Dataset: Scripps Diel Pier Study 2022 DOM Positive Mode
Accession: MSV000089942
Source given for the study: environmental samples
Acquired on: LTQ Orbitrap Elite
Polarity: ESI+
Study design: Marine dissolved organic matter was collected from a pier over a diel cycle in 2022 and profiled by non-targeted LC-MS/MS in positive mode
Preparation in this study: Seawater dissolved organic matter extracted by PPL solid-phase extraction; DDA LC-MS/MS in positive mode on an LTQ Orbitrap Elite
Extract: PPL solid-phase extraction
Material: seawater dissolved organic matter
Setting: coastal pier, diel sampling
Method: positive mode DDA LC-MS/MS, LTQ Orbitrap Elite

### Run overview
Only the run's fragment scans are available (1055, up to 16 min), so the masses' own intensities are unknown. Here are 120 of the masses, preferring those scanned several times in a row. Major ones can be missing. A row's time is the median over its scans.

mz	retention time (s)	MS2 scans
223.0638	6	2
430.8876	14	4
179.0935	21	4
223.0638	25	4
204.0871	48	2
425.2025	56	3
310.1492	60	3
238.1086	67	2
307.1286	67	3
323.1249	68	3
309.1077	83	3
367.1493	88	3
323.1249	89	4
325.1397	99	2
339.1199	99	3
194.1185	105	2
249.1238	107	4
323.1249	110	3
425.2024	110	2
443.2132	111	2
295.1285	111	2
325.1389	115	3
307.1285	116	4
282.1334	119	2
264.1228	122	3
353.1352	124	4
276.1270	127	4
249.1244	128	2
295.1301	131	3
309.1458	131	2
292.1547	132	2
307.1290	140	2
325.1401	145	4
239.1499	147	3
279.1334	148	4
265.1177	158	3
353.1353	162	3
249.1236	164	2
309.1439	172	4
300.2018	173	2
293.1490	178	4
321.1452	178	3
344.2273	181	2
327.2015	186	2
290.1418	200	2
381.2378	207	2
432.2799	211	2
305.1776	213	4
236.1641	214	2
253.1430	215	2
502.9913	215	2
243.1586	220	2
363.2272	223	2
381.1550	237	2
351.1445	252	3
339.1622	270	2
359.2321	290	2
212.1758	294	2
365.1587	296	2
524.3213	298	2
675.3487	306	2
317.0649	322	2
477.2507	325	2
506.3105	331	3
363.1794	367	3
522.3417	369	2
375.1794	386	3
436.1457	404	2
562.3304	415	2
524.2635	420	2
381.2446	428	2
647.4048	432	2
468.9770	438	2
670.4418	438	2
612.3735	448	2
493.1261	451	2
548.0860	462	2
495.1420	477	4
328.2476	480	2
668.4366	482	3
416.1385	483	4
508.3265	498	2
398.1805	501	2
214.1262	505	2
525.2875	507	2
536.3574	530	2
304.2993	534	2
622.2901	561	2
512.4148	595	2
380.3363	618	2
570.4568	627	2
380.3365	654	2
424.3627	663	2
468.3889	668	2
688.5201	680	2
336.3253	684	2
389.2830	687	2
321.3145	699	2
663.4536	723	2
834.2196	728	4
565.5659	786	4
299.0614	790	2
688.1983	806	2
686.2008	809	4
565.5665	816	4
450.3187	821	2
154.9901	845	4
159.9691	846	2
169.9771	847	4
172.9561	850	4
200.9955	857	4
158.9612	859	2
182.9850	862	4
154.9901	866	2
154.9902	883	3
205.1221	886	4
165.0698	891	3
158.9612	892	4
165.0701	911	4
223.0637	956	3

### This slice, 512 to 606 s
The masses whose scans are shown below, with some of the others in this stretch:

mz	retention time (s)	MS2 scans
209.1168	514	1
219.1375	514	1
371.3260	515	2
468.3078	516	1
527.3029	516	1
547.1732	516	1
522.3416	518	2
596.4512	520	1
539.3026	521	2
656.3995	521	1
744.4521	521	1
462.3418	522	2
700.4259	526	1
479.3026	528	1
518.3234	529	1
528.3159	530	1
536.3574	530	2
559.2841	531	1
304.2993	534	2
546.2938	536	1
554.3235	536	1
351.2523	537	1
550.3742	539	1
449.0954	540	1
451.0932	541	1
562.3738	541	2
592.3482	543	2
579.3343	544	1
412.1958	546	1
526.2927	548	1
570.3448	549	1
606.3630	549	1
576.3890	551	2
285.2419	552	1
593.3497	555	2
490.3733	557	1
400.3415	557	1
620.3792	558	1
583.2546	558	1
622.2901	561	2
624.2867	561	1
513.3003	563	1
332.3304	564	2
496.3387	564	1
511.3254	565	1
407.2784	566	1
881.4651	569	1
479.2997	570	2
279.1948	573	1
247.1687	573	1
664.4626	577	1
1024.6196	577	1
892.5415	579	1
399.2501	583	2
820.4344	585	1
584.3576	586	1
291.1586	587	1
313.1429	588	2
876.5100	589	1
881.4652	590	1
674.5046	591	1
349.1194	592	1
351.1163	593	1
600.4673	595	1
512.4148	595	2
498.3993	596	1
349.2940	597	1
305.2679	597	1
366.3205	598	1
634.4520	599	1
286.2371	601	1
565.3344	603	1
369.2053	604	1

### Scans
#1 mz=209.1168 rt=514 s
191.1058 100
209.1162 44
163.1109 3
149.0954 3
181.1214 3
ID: Likely formula C12H16O3 ([M+H]+, ion C12H17O3+). Confidence 0.97.
Annotated peaks:
- 191.1058 C12H15O2+ loss of H2O
- 209.1162 precursor

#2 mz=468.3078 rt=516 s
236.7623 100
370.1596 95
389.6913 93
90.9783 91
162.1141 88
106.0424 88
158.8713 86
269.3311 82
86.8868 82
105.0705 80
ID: The ion is C22H47NO7P+. This scan alone may not settle the call.

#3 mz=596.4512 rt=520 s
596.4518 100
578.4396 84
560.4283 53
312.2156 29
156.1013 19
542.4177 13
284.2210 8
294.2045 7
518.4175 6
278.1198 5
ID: The ion is C34H62NO7+. Confidence 0.91.
Annotated peaks:
- 156.1013 C8H14NO2+
- 284.2210 C16H30NO3+
- 294.2045 C17H28NO3+
- 312.2156 C17H30NO4+
- 518.4175 C32H56NO4+ loss of C2H6O3
- 542.4177 C34H56NO4+ loss of 3 H2O
- 560.4283 C34H58NO5+ loss of 2 H2O
- 578.4396 C34H60NO6+ loss of H2O
- 596.4518 precursor

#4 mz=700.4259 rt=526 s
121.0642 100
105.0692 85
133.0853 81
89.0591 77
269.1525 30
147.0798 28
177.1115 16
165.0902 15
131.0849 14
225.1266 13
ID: Likely formula C36H58O12 ([M+NH4]+, ion C36H62NO12+). Confidence 0.95.
Annotated peaks:
- 89.0591 C4H9O2+
- 105.0692 C8H9+
- 121.0642 C8H9O+
- 131.0849 C10H11+
- 133.0853 C6H13O3+
- 147.0798 C10H11O+
- 165.0902 C10H13O2+
- 177.1115 C8H17O4+
- 225.1266 C16H17O+
- 269.1525 C18H21O2+

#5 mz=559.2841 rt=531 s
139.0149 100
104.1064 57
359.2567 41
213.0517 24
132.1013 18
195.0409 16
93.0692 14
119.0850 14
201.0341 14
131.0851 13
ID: Ion formula probably C28H48O7PS+. Confidence 0.85.
Annotated peaks:
- 93.0692 C7H9+
- 119.0850 C9H11+
- 131.0851 C10H11+
- 139.0149 C3H8O4P+
- 195.0409 C6H12O5P+
- 201.0341 C5H14O4PS+
- 213.0517 C6H14O6P+
- 359.2567 C23H35O3+

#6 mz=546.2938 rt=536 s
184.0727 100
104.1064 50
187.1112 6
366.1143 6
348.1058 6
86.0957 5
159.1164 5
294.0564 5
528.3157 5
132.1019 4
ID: By mass alone: 159.1164 C12H15+, 104.1064 C5H14NO+, 86.0957 C5H12N+. Commonly read as 104.1064 (choline), though other structures fit. No formula scored well. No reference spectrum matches.

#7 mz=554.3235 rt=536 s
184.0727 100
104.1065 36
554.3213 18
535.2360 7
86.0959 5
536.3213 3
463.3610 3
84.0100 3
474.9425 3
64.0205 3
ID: [M+H]+ of LPC 21:6, C29H48NO7P (rule-based lipid annotation).
Annotated peaks:
- 86.0959 C5H12N+
- 104.1065 C5H14NO+
- 184.0727 C5H15NO4P+
- 554.3213 precursor

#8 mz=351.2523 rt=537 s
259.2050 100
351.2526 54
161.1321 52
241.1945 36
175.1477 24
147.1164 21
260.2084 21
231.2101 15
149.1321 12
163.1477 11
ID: Probably MG 18:4, C21H34O4, as [M+H]+. Confidence 0.73.
Annotated peaks:
- 147.1164 C11H15+
- 149.1321 C11H17+
- 161.1321 C12H17+
- 163.1477 C12H19+
- 175.1477 C13H19+
- 231.2101 C17H27+
- 241.1945 C18H25+
- 259.2050 C18H27O+ loss of C3H8O3
- 351.2526 precursor

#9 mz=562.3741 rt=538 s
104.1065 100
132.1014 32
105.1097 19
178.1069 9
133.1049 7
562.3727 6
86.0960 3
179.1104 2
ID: Likely LDGCC 22:6, CCC=CCC=CCC=CCC=CCC=CCC=CCCC(=O)OCC(O)COC(OCC[N+](C)(C)C)C(=O)[O-] or a close isomer (C32H51NO7, [M+H]+). Confidence 0.80.
Annotated peaks:
- 104.1065 C5H14NO+
- 132.1014 C6H14NO2+
- 178.1069 C7H16NO4+
- 562.3727 precursor

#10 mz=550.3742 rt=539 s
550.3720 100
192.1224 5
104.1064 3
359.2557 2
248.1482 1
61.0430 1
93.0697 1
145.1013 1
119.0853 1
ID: By mass alone: 119.0853 C9H11+, 104.1064 C5H14NO+, 93.0697 C7H9+. Commonly read as 104.1064 (choline), though other structures fit. Tentative formulas, best first: C31H52NO7+ 0.27. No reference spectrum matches.

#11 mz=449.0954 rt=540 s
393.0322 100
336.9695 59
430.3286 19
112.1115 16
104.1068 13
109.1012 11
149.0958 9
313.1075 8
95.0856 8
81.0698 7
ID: Neutral losses: C4H8 to 393.0322. By mass alone: 149.0958 C10H13O+, 112.1115 C7H14N+, 104.1068 C5H14NO+, 81.0698 C6H9+. No formula scored well. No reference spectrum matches.

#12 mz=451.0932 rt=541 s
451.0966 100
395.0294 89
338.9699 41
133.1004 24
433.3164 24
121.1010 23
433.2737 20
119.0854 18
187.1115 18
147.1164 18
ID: Neutral losses: C4H8 to 395.0294. By mass alone: 147.1164 C11H15+, 133.1004 C10H13+, 121.1010 C9H13+, 119.0854 C9H11+. No formula scored well. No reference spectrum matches.

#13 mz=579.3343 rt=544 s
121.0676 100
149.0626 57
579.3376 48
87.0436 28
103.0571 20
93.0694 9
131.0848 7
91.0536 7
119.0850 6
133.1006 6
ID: Tentative formulas, best first: C32H51O7S+ 0.82. The first would be C32H50O7S as [M+H]+. Under C32H51O7S+: peaks explained: 149.0626 C6H13O2S+, 133.1006 C10H13+, 131.0848 C10H11+, 121.0676 C5H13OS+, 119.0850 C9H11+, 103.0571 C5H11S+, 93.0694 C7H9+, 91.0536 C7H7+, 87.0436 C4H7O2+. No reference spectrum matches.

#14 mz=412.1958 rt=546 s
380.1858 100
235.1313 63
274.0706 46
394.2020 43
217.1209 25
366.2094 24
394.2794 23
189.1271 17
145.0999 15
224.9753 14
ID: No formula scored well. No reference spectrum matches.

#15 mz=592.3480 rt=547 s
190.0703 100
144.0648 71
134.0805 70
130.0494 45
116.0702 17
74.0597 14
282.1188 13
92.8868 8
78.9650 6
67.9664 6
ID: By mass alone: 144.0648 C6H10NO3+, 134.0805 C5H12NO3+, 130.0494 C5H8NO3+, 116.0702 C5H10NO2+, 74.0597 C3H8NO+. Tentative formulas, best first: C32H50NO9+ 0.21. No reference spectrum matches.

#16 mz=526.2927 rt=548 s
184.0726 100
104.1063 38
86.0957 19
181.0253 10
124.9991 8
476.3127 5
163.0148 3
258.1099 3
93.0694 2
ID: Tentatively the lipid LPC 19:6 (C27H44NO7P, [M+H]+). This scan alone may not settle the call. Confidence 0.67.
Annotated peaks:
- 86.0957 C5H12N+
- 104.1063 C5H14NO+
- 124.9991 C2H6O4P+
- 181.0253 C5H10O5P+
- 184.0726 C5H15NO4P+

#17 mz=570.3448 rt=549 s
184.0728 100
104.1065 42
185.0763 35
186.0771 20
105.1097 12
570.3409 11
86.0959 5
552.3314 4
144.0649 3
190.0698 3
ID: By mass alone: 104.1065 C5H14NO+, 86.0959 C5H12N+. Commonly read as 104.1065 (choline), though other structures fit. No formula scored well. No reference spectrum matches.

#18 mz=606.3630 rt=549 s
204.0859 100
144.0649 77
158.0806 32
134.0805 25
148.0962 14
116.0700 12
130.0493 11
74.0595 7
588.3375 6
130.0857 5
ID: Tentative formulas, best first: C33H52NO9+ 0.76. Under C33H52NO9+: peaks explained: 204.0859 C8H14NO5+, 158.0806 C7H12NO3+. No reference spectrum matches.

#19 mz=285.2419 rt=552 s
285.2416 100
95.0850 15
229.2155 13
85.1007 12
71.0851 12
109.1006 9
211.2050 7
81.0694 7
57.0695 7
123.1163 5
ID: Lipid MG 14:0 (C17H34O4, [M+H-H2O]+), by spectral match. Class: monoacylglycerol.
Annotated peaks:
- 57.0695 C4H9+
- 71.0851 C5H11+
- 81.0694 C6H9+
- 85.1007 C6H13+
- 95.0850 C7H11+
- 109.1006 C8H13+
- 123.1163 C9H15+
- 211.2050 C14H27O+ loss of C3H6O2
- 229.2155 C14H29O2+ loss of C3H4O
- 285.2416 precursor

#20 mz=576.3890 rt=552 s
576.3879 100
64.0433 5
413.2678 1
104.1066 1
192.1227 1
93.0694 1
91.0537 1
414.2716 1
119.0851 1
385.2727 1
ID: Ion formula probably C33H54NO7+. This scan alone may not settle the call. Confidence 0.80.
Annotated peaks:
- 91.0537 C7H7+
- 93.0694 C7H9+
- 104.1066 C5H14NO+
- 119.0851 C9H11+
- 192.1227 C8H18NO4+
- 385.2727 C25H37O3+
- 413.2678 C26H37O4+
- 576.3879 precursor

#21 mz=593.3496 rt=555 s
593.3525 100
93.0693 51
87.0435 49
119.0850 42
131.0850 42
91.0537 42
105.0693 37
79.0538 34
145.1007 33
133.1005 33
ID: By mass alone: 145.1007 C11H13+, 133.1005 C10H13+, 131.0850 C10H11+, 119.0850 C9H11+, 105.0693 C8H9+, 93.0693 C7H9+, 91.0537 C7H7+, 87.0435 C4H7O2+, 79.0538 C6H7+. Commonly read as 91.0537 (benzyl or tropylium), though other structures fit. Tentative formulas, best first: C33H53O7S+ 0.13; C27H54NaO12+ 0.10. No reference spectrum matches.

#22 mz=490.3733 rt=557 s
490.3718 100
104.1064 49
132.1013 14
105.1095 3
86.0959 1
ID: Likely LDGCC 16:0, CCCCCCCCCCCCCCCC(=O)OCC(O)COC(OCC[N+](C)(C)C)C(=O)[O-] or a close isomer (C26H51NO7, [M+H]+). Confidence 0.84.
Annotated peaks:
- 104.1064 C5H14NO+
- 132.1013 C6H14NO2+
- 490.3718 precursor

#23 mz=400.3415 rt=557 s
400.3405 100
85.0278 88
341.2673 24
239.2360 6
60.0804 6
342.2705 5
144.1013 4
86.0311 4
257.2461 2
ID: The ion is C23H46NO4+. Confidence 1.00. Class: Fatty Acyls.
Annotated peaks:
- 60.0804 C3H10N+
- 85.0278 C4H5O2+
- 144.1013 C7H14NO2+
- 239.2360 C16H31O+
- 341.2673 C20H37O4+ loss of C3H9N
- 400.3405 precursor

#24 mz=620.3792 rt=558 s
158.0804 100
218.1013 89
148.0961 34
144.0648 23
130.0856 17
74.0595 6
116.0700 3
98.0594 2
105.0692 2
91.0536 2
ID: Tentative formulas, best first: C34H54NO9+ 0.51. Under C34H54NO9+: fragment formulas: 218.1013 C9H16NO5+, 158.0804 C7H12NO3+. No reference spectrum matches.

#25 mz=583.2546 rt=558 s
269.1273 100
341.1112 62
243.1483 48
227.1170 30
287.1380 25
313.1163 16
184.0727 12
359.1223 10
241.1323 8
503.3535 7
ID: Likely formula C33H34N4O6 ([M+H]+, ion C33H35N4O6+). Confidence 0.94. Class: Tetrapyrroles and derivatives.
Annotated peaks:
- 227.1170 C14H15N2O+
- 241.1323 C15H17N2O+
- 243.1483 C15H19N2O+
- 269.1273 C16H17N2O2+
- 287.1380 C16H19N2O3+
- 313.1163 C17H17N2O4+
- 341.1112 C18H17N2O5+
- 359.1223 C18H19N2O6+

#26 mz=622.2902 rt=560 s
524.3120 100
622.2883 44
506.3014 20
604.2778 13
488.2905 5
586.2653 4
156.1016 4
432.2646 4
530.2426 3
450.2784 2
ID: Neutral losses: H2O to 604.2778, H3PO4 to 524.3120. No formula scored well. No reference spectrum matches.

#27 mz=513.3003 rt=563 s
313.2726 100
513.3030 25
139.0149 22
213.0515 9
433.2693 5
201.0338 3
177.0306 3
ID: Tentative formulas, best first: C24H50O7PS+ 0.52; C29H46NaO4S+ 0.10. The first would be C24H49O7PS as [M+H]+. Under C24H50O7PS+: assigned ions: 433.2693 C22H42O6P+, 313.2726 C19H37O3+, 213.0515 C6H14O6P+, 139.0149 C3H8O4P+. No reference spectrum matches.

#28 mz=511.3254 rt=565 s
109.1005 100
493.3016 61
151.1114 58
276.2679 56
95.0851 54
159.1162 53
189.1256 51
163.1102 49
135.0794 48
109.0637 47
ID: Likely formula C28H46O8 ([M+H]+, ion C28H47O8+). Confidence 0.79.
Annotated peaks:
- 95.0851 C7H11+
- 109.0637 C7H9O+
- 109.1005 C8H13+
- 135.0794 C9H11O+
- 151.1114 C10H15O+
- 159.1162 C12H15+
- 163.1102 C11H15O+
- 189.1256 C13H17O+

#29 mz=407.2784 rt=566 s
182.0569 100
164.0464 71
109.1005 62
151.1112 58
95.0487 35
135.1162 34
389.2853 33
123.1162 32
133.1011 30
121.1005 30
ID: Likely formula C24H38O5 ([M+H]+, ion C24H39O5+). Confidence 0.93.
Annotated peaks:
- 95.0487 C6H7O+
- 109.1005 C8H13+
- 121.1005 C9H13+
- 123.1162 C9H15+
- 133.1011 C10H13+
- 135.1162 C10H15+
- 151.1112 C10H15O+
- 164.0464 C9H8O3+•
- 182.0569 C9H10O4+•

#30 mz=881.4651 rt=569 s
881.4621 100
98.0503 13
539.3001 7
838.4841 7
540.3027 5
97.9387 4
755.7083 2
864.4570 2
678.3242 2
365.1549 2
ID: The ion is C47H70NaO14+. Another ion of the same compound would help confirm this.

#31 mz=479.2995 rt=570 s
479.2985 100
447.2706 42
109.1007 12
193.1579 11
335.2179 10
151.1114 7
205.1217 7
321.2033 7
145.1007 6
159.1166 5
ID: Ion formula probably C27H43O7+. Confidence 0.61.
Annotated peaks:
- 109.1007 C8H13+
- 145.1007 C11H13+
- 151.1114 C10H15O+
- 159.1166 C12H15+
- 193.1579 C13H21O+
- 205.1217 C13H17O2+
- 479.2985 precursor

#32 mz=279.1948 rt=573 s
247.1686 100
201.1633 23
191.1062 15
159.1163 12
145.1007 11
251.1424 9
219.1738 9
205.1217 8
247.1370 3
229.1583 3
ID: The ion is C17H27O3+. Confidence 0.99.
Annotated peaks:
- 145.1007 C11H13+
- 159.1163 C12H15+
- 191.1062 C12H15O2+ loss of C5H12O
- 201.1633 C15H21+ loss of C2H6O3
- 205.1217 C13H17O2+ loss of C4H10O
- 219.1738 C15H23O+ loss of C2H4O2
- 247.1686 C16H23O2+ loss of CH4O

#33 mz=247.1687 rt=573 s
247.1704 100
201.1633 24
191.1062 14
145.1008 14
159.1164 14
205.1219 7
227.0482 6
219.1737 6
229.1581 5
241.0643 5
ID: Neutral losses: CO to 219.1737, C3H6 to 205.1219, CH2O2 to 201.1633, C4H8 to 191.1062. Tentative formulas, best first: C16H23O2+ 0.93. Under C16H23O2+: assigned product ions: 229.1581 C16H21O+, 219.1737 C15H23O+, 205.1219 C13H17O2+, 201.1633 C15H21+, 191.1062 C12H15O2+, 159.1164 C12H15+, 145.1008 C11H13+. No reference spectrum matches.

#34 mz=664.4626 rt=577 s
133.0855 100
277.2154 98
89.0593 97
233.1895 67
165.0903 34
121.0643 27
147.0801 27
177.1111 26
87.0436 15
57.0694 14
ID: The ion is C34H66NO11+. Confidence 1.00.
Annotated peaks:
- 57.0694 C4H9+
- 87.0436 C4H7O2+
- 89.0593 C4H9O2+
- 121.0643 C8H9O+
- 133.0855 C6H13O3+
- 147.0801 C10H11O+
- 165.0903 C10H13O2+
- 177.1111 C8H17O4+
- 233.1895 C16H25O+
- 277.2154 C18H29O2+

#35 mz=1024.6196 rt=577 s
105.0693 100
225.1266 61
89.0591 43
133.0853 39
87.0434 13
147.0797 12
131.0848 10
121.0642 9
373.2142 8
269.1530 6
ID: By mass alone: 133.0853 C6H13O3+, 131.0848 C10H11+, 121.0642 C8H9O+, 105.0693 C8H9+, 89.0591 C4H9O2+, 87.0434 C4H7O2+. Commonly read as 133.0853 (polyethylene glycol unit), 89.0591 (polyethylene glycol unit), though other structures fit. No formula scored well. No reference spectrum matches.

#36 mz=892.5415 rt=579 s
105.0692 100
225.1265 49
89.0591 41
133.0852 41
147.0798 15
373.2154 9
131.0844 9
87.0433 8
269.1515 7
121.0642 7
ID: Likely formula C48H74O14 ([M+NH4]+, ion C48H78NO14+). Confidence 0.91. Class: Benzene and substituted derivatives.
Annotated peaks:
- 87.0433 C4H7O2+
- 105.0692 C8H9+
- 121.0642 C8H9O+
- 131.0844 C10H11+
- 147.0798 C10H11O+
- 225.1265 C16H17O+
- 269.1515 C18H21O2+
- 373.2154 C26H29O2+

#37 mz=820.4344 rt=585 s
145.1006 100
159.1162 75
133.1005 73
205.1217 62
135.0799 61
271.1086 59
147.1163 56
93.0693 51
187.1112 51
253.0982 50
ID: By mass alone: 159.1162 C12H15+, 147.1163 C11H15+, 145.1006 C11H13+, 135.0799 C9H11O+, 133.1005 C10H13+, 93.0693 C7H9+. No formula scored well. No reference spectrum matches.

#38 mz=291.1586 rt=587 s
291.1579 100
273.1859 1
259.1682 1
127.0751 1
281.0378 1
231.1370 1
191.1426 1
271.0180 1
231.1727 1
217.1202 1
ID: Ion formula probably C17H23O4+. The call may need more than this one scan.

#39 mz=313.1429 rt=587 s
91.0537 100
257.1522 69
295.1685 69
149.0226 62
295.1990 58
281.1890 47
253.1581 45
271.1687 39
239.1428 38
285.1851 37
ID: The ion is C19H21O4+. Confidence 1.00.
Annotated peaks:
- 91.0537 C7H7+
- 149.0226 C8H5O3+
- 239.1428 C17H19O+ loss of C2H2O3
- 257.1522 C17H21O2+ loss of C2O2
Structure candidates for C19H20O4 [M+H]+, most likely first:
- Benzyl butyl phthalate, CCCCOC(=O)c1ccccc1C(=O)OCc1ccccc1, p=10%
- something else, p=90%

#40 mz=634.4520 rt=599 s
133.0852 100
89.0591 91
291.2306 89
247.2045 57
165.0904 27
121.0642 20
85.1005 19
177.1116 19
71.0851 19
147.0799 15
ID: The ion is C33H64NO10+. Confidence 1.00.
Annotated peaks:
- 71.0851 C5H11+
- 85.1005 C6H13+
- 89.0591 C4H9O2+
- 121.0642 C8H9O+
- 133.0852 C6H13O3+
- 147.0799 C10H11O+
- 165.0904 C10H13O2+
- 177.1116 C8H17O4+
- 247.2045 C17H27O+
- 291.2306 C19H31O2+

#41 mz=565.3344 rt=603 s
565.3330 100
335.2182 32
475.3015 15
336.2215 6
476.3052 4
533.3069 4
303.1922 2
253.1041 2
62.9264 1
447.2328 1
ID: Likely formula C29H50O9 ([M+Na]+, ion C29H50NaO9+). Confidence 0.98.
Annotated peaks:
- 253.1041 C11H18NaO5+
- 303.1922 C17H28NaO3+
- 335.2182 C18H32NaO4+
- 475.3015 C26H44NaO6+ loss of C3H6O3
- 533.3069 C28H46NaO8+ loss of CH4O
- 565.3330 precursor

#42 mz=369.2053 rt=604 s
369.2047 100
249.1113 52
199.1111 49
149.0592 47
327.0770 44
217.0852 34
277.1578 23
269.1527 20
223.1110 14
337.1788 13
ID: The ion is C23H29O4+. Confidence 0.97.
Annotated peaks:
- 149.0592 C9H9O2+
- 199.1111 C14H15O+
- 217.0852 C13H13O3+
- 223.1110 C16H15O+
- 249.1113 C14H17O4+
- 269.1527 C18H21O2+
- 277.1578 C20H21O+ loss of C3H8O3
- 337.1788 C22H25O3+ loss of CH4O
- 369.2047 precursor

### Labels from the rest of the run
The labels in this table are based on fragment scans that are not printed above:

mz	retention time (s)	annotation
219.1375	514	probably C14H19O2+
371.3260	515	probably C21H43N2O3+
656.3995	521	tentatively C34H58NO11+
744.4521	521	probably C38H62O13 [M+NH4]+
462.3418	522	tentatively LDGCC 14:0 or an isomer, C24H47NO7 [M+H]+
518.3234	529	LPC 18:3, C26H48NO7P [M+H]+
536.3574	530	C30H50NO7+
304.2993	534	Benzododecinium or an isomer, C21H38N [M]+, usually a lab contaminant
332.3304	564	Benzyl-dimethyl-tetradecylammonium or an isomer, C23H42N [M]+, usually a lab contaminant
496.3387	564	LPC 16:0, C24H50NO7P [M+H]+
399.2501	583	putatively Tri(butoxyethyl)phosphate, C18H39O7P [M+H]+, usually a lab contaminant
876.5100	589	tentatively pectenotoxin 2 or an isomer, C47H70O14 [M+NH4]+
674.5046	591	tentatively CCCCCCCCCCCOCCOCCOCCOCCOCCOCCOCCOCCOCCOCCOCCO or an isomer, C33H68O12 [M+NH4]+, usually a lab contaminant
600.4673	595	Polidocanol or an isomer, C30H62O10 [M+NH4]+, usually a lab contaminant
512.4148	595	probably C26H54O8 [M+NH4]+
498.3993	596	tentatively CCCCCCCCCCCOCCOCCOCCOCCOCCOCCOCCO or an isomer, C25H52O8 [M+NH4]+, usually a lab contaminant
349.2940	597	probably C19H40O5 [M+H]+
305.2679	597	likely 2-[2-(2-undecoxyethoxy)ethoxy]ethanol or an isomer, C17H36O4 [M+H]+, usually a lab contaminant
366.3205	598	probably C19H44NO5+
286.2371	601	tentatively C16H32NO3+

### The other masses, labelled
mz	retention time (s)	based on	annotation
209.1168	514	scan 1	probably C12H16O3 [M+H]+
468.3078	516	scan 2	probably C22H47NO7P+
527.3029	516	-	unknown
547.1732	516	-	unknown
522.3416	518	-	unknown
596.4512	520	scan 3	C34H62NO7+
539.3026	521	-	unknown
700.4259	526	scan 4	probably C36H58O12 [M+NH4]+
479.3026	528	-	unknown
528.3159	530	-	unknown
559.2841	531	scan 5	tentatively C28H48O7PS+
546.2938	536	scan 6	unknown
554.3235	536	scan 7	LPC 21:6, C29H48NO7P [M+H]+
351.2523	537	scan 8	likely MG 18:4, C21H34O4 [M+H]+
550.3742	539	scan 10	unknown
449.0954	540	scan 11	unknown
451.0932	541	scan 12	unknown
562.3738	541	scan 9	likely LDGCC 22:6 or an isomer, C32H51NO7 [M+H]+
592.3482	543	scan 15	unknown
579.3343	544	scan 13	unknown
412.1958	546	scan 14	unknown
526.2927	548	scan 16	tentatively LPC 19:6, C27H44NO7P [M+H]+
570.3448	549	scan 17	unknown
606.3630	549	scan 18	unknown
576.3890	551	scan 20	tentatively C33H54NO7+
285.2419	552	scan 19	putatively MG 14:0, C17H34O4 [M+H-H2O]+
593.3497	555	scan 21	unknown
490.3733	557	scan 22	likely LDGCC 16:0 or an isomer, C26H51NO7 [M+H]+
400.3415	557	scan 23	C23H46NO4+
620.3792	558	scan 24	unknown
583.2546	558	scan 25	probably C33H34N4O6 [M+H]+
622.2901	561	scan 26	unknown
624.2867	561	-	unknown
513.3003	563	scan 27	unknown
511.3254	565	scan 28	probably C28H46O8 [M+H]+
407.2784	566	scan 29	probably C24H38O5 [M+H]+
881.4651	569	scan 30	probably C47H70NaO14+
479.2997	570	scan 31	tentatively C27H43O7+
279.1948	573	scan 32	C17H27O3+
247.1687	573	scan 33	unknown
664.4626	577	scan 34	C34H66NO11+
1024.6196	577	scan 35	unknown
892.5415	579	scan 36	probably C48H74O14 [M+NH4]+
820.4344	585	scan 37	unknown
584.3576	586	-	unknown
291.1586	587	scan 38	tentatively C17H23O4+
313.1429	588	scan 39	C19H21O4+
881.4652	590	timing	probably [M+Na]+ of the molecule that gives 876.5100 (tentatively pectenotoxin 2 or an isomer)
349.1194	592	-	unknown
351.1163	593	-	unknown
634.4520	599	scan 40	C33H64NO10+
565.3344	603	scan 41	probably C29H50O9 [M+Na]+
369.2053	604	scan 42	C23H29O4+

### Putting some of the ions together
- At 589 s, 2 masses probably come from one molecule, tentatively pectenotoxin 2 or an isomer (C47H70O14): 876.5100 [M+NH4]+ and 881.4652 [M+Na]+.